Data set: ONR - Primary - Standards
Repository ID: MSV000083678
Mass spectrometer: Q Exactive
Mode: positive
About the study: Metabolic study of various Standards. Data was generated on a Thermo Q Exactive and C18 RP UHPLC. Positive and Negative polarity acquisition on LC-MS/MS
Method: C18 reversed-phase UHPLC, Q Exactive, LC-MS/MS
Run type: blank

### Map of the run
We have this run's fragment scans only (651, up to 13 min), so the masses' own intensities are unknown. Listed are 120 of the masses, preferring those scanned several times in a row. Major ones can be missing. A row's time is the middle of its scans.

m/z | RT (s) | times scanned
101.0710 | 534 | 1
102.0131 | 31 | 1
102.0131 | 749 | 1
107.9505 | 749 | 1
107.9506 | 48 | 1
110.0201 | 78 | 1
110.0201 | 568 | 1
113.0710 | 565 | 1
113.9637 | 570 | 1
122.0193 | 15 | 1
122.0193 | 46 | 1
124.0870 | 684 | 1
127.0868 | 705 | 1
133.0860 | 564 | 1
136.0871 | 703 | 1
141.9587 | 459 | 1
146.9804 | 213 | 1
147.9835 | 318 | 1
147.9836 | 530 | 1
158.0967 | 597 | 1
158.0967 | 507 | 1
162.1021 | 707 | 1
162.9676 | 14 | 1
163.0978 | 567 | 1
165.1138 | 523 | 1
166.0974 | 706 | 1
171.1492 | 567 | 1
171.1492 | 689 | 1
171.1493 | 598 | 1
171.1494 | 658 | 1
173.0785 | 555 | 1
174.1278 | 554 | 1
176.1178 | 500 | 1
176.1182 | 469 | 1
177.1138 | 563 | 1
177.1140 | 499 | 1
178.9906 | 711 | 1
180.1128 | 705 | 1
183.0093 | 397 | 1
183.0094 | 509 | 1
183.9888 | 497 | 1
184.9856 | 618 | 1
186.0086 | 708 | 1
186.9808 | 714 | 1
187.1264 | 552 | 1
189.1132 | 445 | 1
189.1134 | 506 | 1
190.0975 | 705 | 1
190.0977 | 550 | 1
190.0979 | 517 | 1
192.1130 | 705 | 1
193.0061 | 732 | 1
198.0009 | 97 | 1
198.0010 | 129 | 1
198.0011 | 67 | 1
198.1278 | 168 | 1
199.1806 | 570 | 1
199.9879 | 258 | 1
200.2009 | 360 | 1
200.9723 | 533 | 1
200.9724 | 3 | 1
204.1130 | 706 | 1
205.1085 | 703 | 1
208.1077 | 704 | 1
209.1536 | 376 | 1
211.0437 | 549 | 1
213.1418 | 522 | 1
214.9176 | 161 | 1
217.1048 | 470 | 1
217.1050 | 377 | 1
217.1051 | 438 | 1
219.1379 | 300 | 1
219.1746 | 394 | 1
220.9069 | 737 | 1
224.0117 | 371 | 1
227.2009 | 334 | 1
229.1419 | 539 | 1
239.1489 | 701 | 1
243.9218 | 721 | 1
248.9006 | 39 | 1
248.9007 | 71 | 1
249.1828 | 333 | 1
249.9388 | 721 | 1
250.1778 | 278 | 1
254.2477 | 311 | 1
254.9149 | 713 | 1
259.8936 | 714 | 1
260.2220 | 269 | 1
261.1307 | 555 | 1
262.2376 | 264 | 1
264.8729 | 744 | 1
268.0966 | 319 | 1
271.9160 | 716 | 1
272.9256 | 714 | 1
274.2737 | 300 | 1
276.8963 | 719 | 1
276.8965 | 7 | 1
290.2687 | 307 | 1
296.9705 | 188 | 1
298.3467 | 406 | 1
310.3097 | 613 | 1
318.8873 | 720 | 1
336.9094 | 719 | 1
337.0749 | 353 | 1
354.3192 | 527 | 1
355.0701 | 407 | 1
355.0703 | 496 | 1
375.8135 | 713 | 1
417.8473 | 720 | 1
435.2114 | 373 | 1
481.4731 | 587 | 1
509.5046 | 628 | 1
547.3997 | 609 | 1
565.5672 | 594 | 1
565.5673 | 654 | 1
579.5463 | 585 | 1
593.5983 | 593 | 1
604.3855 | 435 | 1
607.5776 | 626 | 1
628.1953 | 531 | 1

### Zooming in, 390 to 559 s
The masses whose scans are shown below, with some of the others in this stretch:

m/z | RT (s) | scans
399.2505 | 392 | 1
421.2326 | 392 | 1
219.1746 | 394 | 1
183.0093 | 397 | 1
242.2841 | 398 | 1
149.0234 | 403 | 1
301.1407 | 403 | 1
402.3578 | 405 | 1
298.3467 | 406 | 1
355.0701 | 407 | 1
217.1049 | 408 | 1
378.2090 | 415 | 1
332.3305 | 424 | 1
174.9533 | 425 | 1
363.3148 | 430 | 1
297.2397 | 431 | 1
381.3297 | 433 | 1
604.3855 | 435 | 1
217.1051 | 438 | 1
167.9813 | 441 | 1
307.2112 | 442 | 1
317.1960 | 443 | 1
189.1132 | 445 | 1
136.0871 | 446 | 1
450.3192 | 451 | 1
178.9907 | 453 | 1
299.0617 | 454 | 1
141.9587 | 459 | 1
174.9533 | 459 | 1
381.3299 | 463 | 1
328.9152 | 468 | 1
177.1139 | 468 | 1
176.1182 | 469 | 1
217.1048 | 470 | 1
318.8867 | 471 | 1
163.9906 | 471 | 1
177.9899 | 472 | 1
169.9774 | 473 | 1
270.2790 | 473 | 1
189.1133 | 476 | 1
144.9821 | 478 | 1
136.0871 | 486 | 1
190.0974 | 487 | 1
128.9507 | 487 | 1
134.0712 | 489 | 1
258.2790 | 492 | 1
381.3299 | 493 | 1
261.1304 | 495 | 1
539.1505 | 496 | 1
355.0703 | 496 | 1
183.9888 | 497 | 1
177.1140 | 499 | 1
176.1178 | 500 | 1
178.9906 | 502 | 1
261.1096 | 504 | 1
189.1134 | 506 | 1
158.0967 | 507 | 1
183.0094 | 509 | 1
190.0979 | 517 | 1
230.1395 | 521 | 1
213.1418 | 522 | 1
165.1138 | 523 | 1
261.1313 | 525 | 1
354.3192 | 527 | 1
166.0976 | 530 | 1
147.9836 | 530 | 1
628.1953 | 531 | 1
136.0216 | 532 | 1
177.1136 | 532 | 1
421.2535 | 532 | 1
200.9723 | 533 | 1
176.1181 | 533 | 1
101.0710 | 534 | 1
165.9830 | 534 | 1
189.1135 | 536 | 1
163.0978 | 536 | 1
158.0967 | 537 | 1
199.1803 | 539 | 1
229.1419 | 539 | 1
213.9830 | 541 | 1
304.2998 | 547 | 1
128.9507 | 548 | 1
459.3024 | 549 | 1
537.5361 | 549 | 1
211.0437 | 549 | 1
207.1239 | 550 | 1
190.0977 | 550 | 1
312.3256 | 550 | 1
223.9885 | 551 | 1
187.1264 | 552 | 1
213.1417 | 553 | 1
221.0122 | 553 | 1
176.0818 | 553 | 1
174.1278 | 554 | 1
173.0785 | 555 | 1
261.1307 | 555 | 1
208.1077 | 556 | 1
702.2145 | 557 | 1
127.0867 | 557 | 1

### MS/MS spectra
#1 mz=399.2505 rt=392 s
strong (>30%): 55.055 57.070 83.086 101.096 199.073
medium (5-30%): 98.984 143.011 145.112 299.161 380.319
[M+H]+ of C18H39O7P: Tri(butoxyethyl)phosphate, CCCCOCCOP(=O)(OCCOCCCC)OCCOCCCC. Class: Organic phosphoric acids and derivatives.
Fragment ions:
- 299.161 C12H28O6P+ from *OP(=O)(OCCOCCCC)OCCOCCCC
- 199.073 C6H16O5P+
- 143.011 C2H8O5P+
- 101.096 C6H13O+ from *CCOCCCC
- 98.984 H4O4P+
- 83.086 C6H11+
- 57.070 C4H9+ from *CCCC
- 55.055 C4H7+
Candidates for C18H39O7P [M+H]+, with the chance of each:
- Tri(butoxyethyl)phosphate, CCCCOCCOP(=O)(OCCOCCCC)OCCOCCCC (0.97)
- not listed (0.03)

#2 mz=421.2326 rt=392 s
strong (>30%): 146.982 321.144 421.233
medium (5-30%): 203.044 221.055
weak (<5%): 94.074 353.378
Comes out with scan 1, and the two masses fit one molecule, C18H39O7P, as [M+H]+ there and [M+Na]+ here. That would make the ion C18H39NaO7P+.
Fragment ions:
- 421.233 precursor
- 321.144 C12H27NaO6P+
- 221.055 C6H15NaO5P+
- 203.044 C6H13NaO4P+
- 146.982 C2H5NaO4P+
Candidates for C18H39O7P [M+Na]+, with the chance of each:
- Tri(butoxyethyl)phosphate, CCCCOCCOP(=O)(OCCOCCCC)OCCOCCCC (0.17)
- not listed (0.83)

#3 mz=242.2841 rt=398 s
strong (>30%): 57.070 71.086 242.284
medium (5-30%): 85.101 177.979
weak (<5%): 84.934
Composition C16H36N+; not identified further. Class: Organonitrogen compounds.
Fragment ions:
- 242.284 precursor
- 85.101 C6H13+
- 71.086 C5H11+
- 57.070 C4H9+

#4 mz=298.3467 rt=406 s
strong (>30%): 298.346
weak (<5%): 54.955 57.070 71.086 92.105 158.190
Composition C20H44N+; not identified further. Class: Organonitrogen compounds.
Fragment ions:
- 298.346 precursor
- 158.190 C10H24N+
- 71.086 C5H11+
- 57.070 C4H9+

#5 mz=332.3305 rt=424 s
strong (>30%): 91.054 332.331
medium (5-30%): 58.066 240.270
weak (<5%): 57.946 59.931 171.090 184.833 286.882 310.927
[M]+ of C23H42N: Benzyl-dimethyl-tetradecylammonium, CCCCCCCCCCCCCC[N+](C)(C)Cc1ccccc1, or an isomer much like it. Class: Benzene and substituted derivatives.
Fragment ions:
- 332.331 precursor
- 240.270 C16H34N+
- 91.054 C7H7+
- 58.066 C3H8N+

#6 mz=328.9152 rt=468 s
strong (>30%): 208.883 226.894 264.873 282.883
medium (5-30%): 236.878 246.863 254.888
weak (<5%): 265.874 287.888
Reads as inorganic or metal-containing ion.

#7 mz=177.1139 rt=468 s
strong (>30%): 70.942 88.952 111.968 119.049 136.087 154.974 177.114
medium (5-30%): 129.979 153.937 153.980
Tentative composition C9H13N4+. A better scan would help confirm this.

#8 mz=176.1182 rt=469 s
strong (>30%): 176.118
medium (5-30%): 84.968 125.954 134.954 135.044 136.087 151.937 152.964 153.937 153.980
Tentative composition C10H14N3+. A better scan would help confirm this.

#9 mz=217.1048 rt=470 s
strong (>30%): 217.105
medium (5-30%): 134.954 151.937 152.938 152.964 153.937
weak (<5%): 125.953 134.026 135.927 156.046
Reads as inorganic or metal-containing ion.

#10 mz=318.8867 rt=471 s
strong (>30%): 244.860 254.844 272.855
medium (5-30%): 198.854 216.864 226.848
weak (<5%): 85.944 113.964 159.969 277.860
Reads as inorganic or metal-containing ion.

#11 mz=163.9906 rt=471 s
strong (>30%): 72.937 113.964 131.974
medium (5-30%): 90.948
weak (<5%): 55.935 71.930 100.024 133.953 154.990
Reads as inorganic or metal-containing ion.

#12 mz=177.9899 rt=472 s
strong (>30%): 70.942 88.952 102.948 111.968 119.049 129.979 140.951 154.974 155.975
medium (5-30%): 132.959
Reads as inorganic or metal-containing ion.

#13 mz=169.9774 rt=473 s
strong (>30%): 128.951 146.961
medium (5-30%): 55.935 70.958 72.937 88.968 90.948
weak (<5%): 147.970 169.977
Reads as inorganic or metal-containing ion.

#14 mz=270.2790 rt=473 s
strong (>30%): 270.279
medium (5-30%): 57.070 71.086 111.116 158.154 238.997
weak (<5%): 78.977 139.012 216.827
Likely formula C17H35NO ([M+H]+, ion C17H36NO+).
Fragment ions:
- 270.279 precursor
- 158.154 C9H20NO+
- 71.086 C5H11+
- 57.070 C4H9+
Candidates for C17H35NO [M+H]+, with the chance of each:
- N,N-bis(2-ethylhexyl)formamide, CCCCC(CC)CN(C=O)CC(CC)CCCC (0.28)
- N,N-dioctylformamide, CCCCCCCCN(C=O)CCCCCCCC (0.06)
- N-octylnonanamide, CCCCCCCCNC(=O)CCCCCCCC (0.04)
- not listed (0.62)

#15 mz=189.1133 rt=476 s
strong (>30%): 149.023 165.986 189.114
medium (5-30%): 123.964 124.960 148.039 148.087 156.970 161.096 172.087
Composition C10H13N4+; not identified further. A better scan would help confirm this.

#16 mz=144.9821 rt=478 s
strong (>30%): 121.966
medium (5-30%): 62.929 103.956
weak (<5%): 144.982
Reads as inorganic or metal-containing ion.

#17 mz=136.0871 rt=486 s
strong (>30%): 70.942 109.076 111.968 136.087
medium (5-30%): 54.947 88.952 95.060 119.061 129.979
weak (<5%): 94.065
Composition C7H10N3+; not identified further. A better scan would help confirm this.

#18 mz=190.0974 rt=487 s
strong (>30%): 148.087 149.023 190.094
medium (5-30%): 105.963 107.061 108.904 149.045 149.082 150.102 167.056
Mass differences fit C2H2O to 148.087.

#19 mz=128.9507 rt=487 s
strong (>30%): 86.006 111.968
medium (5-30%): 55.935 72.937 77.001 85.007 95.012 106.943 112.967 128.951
Reads as inorganic or metal-containing ion. A better scan would help confirm this.

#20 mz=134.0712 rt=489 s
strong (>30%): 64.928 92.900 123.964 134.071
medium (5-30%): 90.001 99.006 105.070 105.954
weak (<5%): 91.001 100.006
Composition C7H8N3+; not identified further. Some main peaks are unassigned, so the spectrum may be mixed.

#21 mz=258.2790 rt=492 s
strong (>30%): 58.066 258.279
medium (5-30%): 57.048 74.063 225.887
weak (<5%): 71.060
Likely formula C16H35NO ([M+H]+, ion C16H36NO+).
Fragment ions:
- 258.279 precursor
- 58.066 C3H8N+

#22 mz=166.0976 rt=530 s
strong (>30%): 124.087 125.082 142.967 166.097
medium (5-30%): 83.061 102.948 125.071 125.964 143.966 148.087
Likely formula C8H11N3O ([M+H]+, ion C8H12N3O+).

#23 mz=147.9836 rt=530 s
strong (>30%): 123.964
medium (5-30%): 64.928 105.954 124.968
Reads as inorganic or metal-containing ion.

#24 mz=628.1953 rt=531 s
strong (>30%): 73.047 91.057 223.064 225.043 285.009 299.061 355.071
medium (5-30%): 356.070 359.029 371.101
Reads as siloxane background ion.

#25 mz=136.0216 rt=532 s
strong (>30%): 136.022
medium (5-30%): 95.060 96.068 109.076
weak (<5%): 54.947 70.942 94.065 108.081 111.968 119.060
Tentative composition C7H6NS+.

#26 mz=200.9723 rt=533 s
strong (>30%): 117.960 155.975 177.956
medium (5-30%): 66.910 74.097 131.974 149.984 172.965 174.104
Reads as inorganic or metal-containing ion.

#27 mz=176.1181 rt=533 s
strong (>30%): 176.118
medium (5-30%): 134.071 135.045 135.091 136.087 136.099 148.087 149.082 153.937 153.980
Composition C10H14N3+; not identified further. A better scan would help confirm this.

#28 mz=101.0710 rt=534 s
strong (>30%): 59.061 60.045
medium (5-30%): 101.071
Composition C4H9N2O+; not identified further. Class: Carboxylic acids and derivatives.
Fragment ions:
- 101.071 precursor
- 60.045 C2H6NO+
- 59.061 C2H7N2+

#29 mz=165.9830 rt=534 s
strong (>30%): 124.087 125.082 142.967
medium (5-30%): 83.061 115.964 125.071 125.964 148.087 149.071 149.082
Unassigned.

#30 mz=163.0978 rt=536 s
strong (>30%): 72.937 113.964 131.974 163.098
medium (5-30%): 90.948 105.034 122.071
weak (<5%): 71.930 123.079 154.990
Tentative composition C8H11N4+. This spectrum alone may not be enough to confirm it. Some main peaks are unassigned, so the spectrum may be mixed.

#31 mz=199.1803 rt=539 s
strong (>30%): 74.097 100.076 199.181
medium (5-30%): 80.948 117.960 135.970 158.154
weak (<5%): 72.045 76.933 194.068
Likely formula C11H22N2O ([M+H]+, ion C11H23N2O+). Class: Organic carbonic acids and derivatives.
Fragment ions:
- 199.181 precursor
- 158.154 C9H20NO+
- 100.076 C5H10NO+
- 74.097 C4H12N+
Candidates for C11H22N2O [M+H]+, with the chance of each:
- 3-cyclohexyl-1,1-diethylurea, CCN(CC)C(=O)NC1CCCCC1 (0.35)
- not listed (0.65)

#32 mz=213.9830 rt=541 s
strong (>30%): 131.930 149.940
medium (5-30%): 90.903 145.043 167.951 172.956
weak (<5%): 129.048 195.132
Reads as inorganic or metal-containing ion.

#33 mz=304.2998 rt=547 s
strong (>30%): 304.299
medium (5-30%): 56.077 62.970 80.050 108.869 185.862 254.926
[M]+ of C21H38N; a weak lead is Cetylpyridinium, CCCCCCCCCCCCCCCC[n+]1ccccc1 or something close to it.

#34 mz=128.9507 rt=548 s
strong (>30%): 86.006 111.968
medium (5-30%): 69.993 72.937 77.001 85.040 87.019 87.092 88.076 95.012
No confident match or formula.

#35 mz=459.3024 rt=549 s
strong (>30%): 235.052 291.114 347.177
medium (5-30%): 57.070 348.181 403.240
Likely formula C28H43O3P ([M+H]+, ion C28H44O3P+). Class: Benzene and substituted derivatives.
Fragment ions:
- 403.240 C24H36O3P+
- 347.177 C20H28O3P+
- 291.114 C16H20O3P+
- 235.052 C12H12O3P+
- 57.070 C4H9+
Candidates for C28H43O3P [M+H]+, with the chance of each:
- bis(2,4-ditert-butylphenyl) hydrogen phosphite, CC(C)(C)c1ccc(OP(O)Oc2ccc(C(C)(C)C)cc2C(C)(C)C)c(C(C)(C)C)c1 (0.49)
- bis(3,5-ditert-butylphenyl) hydrogen phosphite, CC(C)(C)c1cc(OP(O)Oc2cc(C(C)(C)C)cc(C(C)(C)C)c2)cc(C(C)(C)C)c1 (0.03)
- bis(3,4-ditert-butylphenyl) hydrogen phosphite, CC(C)(C)c1ccc(OP(O)Oc2ccc(C(C)(C)C)c(C(C)(C)C)c2)cc1C(C)(C)C (0.03)
- not listed (0.45)

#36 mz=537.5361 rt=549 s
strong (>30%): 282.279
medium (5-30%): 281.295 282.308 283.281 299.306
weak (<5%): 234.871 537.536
[M+H]+ of C34H68N2O2; a weak lead is N-[2-(hexadecanoylamino)ethyl]hexadecanamide, CCCCCCCCCCCCCCCC(=O)NCCNC(=O)CCCCCCCCCCCCCCC or something close to it. Class: Fatty Acyls.
Fragment ions:
- 537.536 precursor
- 299.306 C18H39N2O+
- 282.279 C18H36NO+
- 281.295 C18H37N2+

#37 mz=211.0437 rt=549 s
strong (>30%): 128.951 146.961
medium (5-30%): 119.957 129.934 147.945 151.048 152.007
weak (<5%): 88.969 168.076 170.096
Reads as inorganic or metal-containing ion.

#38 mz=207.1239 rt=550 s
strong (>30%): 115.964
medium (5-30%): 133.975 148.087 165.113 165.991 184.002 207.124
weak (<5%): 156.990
Tentative composition C10H15N4O+. Another ion of the same compound would help confirm this. Some main peaks are unassigned, so the spectrum may be mixed.

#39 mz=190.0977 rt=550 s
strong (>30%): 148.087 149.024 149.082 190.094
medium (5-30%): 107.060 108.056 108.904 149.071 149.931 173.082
Mass differences fit C2H2O to 148.087.

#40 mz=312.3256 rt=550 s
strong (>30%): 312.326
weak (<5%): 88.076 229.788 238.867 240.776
Tentative composition C20H42NO+.

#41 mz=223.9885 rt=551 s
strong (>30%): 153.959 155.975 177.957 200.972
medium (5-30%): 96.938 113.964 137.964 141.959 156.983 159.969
Reads as inorganic or metal-containing ion.

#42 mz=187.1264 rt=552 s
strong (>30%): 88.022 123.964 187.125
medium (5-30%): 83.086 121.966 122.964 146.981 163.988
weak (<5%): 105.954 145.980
Tentative composition C9H19N2S+. A better scan would help confirm this. Some main peaks are unassigned, so the spectrum may be mixed.

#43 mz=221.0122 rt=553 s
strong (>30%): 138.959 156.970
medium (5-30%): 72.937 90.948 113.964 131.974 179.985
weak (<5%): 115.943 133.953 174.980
Reads as inorganic or metal-containing ion.

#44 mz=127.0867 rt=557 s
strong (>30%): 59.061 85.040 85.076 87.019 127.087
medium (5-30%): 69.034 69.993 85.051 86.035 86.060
Likely formula C6H10N2O ([M+H]+, ion C6H11N2O+).
Fragment ions:
- 127.087 precursor
- 86.060 C4H8NO+
- 85.076 C4H9N2+
- 85.040 C3H5N2O+
- 69.034 C4H5O+
- 59.061 C2H7N2+
Candidates for C6H10N2O [M+H]+, with the chance of each:
- 2,4-dimethyl-4,5-dihydro-1H-pyrimidin-6-one, CC1=NC(C)CC(=O)N1 (0.50)
- not listed (0.50)

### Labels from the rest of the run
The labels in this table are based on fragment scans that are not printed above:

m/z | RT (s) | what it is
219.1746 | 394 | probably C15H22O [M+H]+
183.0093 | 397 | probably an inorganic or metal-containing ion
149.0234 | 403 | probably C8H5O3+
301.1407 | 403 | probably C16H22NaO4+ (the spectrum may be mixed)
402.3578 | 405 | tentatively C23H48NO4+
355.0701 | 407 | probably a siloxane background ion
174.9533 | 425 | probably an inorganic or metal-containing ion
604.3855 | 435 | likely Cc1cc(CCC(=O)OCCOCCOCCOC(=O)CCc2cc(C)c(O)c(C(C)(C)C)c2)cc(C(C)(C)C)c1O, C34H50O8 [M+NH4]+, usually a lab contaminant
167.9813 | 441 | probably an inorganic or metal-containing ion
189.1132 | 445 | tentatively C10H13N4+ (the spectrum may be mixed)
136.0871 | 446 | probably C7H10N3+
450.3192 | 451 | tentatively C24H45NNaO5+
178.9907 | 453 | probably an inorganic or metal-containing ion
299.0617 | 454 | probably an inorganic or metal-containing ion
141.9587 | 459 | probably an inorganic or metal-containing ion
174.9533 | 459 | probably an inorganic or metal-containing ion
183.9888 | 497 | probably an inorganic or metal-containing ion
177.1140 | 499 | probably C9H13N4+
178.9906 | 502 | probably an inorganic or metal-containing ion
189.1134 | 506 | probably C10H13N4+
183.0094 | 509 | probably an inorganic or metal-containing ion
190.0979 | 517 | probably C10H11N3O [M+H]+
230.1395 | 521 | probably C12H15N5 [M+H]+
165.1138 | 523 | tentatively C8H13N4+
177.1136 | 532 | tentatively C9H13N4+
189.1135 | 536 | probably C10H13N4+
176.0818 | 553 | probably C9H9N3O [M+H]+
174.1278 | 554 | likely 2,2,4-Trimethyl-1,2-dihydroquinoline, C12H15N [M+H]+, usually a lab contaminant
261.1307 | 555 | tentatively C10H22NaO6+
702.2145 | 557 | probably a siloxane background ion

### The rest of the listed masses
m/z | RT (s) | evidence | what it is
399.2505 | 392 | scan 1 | Tri(butoxyethyl)phosphate, C18H39O7P [M+H]+, usually a lab contaminant
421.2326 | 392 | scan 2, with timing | probably [M+Na]+ of the molecule that gives 399.2505 (Tri(butoxyethyl)phosphate), usually a lab contaminant
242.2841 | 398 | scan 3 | C16H36N+
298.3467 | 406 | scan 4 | C20H44N+
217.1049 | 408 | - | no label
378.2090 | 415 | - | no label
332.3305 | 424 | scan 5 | Benzyl-dimethyl-tetradecylammonium or an isomer, C23H42N [M]+, usually a lab contaminant
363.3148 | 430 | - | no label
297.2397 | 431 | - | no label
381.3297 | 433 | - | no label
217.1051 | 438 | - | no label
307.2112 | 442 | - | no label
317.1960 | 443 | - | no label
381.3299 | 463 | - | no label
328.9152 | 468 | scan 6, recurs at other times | probably an inorganic or metal-containing ion (perhaps background, or a peak's tail)
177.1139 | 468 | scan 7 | tentatively C9H13N4+
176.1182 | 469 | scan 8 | tentatively C10H14N3+
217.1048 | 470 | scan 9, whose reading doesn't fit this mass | no label
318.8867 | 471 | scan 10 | probably an inorganic or metal-containing ion
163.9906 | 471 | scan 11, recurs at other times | probably an inorganic or metal-containing ion (perhaps background, or a peak's tail)
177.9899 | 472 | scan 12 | probably an inorganic or metal-containing ion
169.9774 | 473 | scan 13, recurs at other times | probably an inorganic or metal-containing ion (perhaps background, or a peak's tail)
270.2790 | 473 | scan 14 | probably C17H35NO [M+H]+
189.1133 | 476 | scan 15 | probably C10H13N4+
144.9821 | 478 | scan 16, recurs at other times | probably an inorganic or metal-containing ion (perhaps background, or a peak's tail)
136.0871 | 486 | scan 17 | probably C7H10N3+
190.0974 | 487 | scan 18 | no label
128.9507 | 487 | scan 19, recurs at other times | probably an inorganic or metal-containing ion (perhaps background, or a peak's tail)
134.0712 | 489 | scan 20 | probably C7H8N3+ (the spectrum may be mixed)
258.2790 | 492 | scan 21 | probably C16H35NO [M+H]+
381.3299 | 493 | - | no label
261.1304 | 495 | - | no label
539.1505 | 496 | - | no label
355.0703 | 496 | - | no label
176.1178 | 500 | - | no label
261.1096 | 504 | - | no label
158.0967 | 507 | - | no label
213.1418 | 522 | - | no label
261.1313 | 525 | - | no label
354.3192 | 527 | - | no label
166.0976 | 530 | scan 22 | probably C8H11N3O [M+H]+
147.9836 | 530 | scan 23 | probably an inorganic or metal-containing ion
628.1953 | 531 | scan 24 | probably a siloxane background ion
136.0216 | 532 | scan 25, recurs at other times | tentatively C7H6NS+ (perhaps background, or a peak's tail)
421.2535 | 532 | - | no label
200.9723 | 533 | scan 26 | probably an inorganic or metal-containing ion
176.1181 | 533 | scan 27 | probably C10H14N3+
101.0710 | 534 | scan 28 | C4H9N2O+
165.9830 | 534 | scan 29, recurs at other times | no label (perhaps background, or a peak's tail)
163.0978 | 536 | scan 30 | tentatively C8H11N4+ (the spectrum may be mixed)
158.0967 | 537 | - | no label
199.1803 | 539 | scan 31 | probably C11H22N2O [M+H]+
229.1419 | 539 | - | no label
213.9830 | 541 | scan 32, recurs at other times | probably an inorganic or metal-containing ion (perhaps background, or a peak's tail)
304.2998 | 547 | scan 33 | tentatively Cetylpyridinium or an isomer, C21H38N [M]+, usually a lab contaminant
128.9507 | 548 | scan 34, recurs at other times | no label (perhaps background, or a peak's tail)
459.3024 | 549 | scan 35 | probably C28H43O3P [M+H]+
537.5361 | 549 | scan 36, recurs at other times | tentatively N-[2-(hexadecanoylamino)ethyl]hexadecanamide or an isomer, C34H68N2O2 [M+H]+, usually a lab contaminant (perhaps background, or a peak's tail)
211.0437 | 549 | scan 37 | probably an inorganic or metal-containing ion
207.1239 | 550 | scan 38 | tentatively C10H15N4O+ (the spectrum may be mixed)
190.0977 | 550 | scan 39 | no label
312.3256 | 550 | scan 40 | tentatively C20H42NO+
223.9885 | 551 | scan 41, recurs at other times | probably an inorganic or metal-containing ion (perhaps background, or a peak's tail)
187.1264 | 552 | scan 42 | tentatively C9H19N2S+ (the spectrum may be mixed)
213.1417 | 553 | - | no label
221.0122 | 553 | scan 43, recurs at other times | probably an inorganic or metal-containing ion (perhaps background, or a peak's tail)
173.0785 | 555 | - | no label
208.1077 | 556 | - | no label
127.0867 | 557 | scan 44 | probably C6H10N2O [M+H]+

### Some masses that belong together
- At 392 s, 2 masses probably come from one molecule, Tri(butoxyethyl)phosphate (C18H39O7P), usually a lab contaminant: 399.2505 [M+H]+ and 421.2326 [M+Na]+.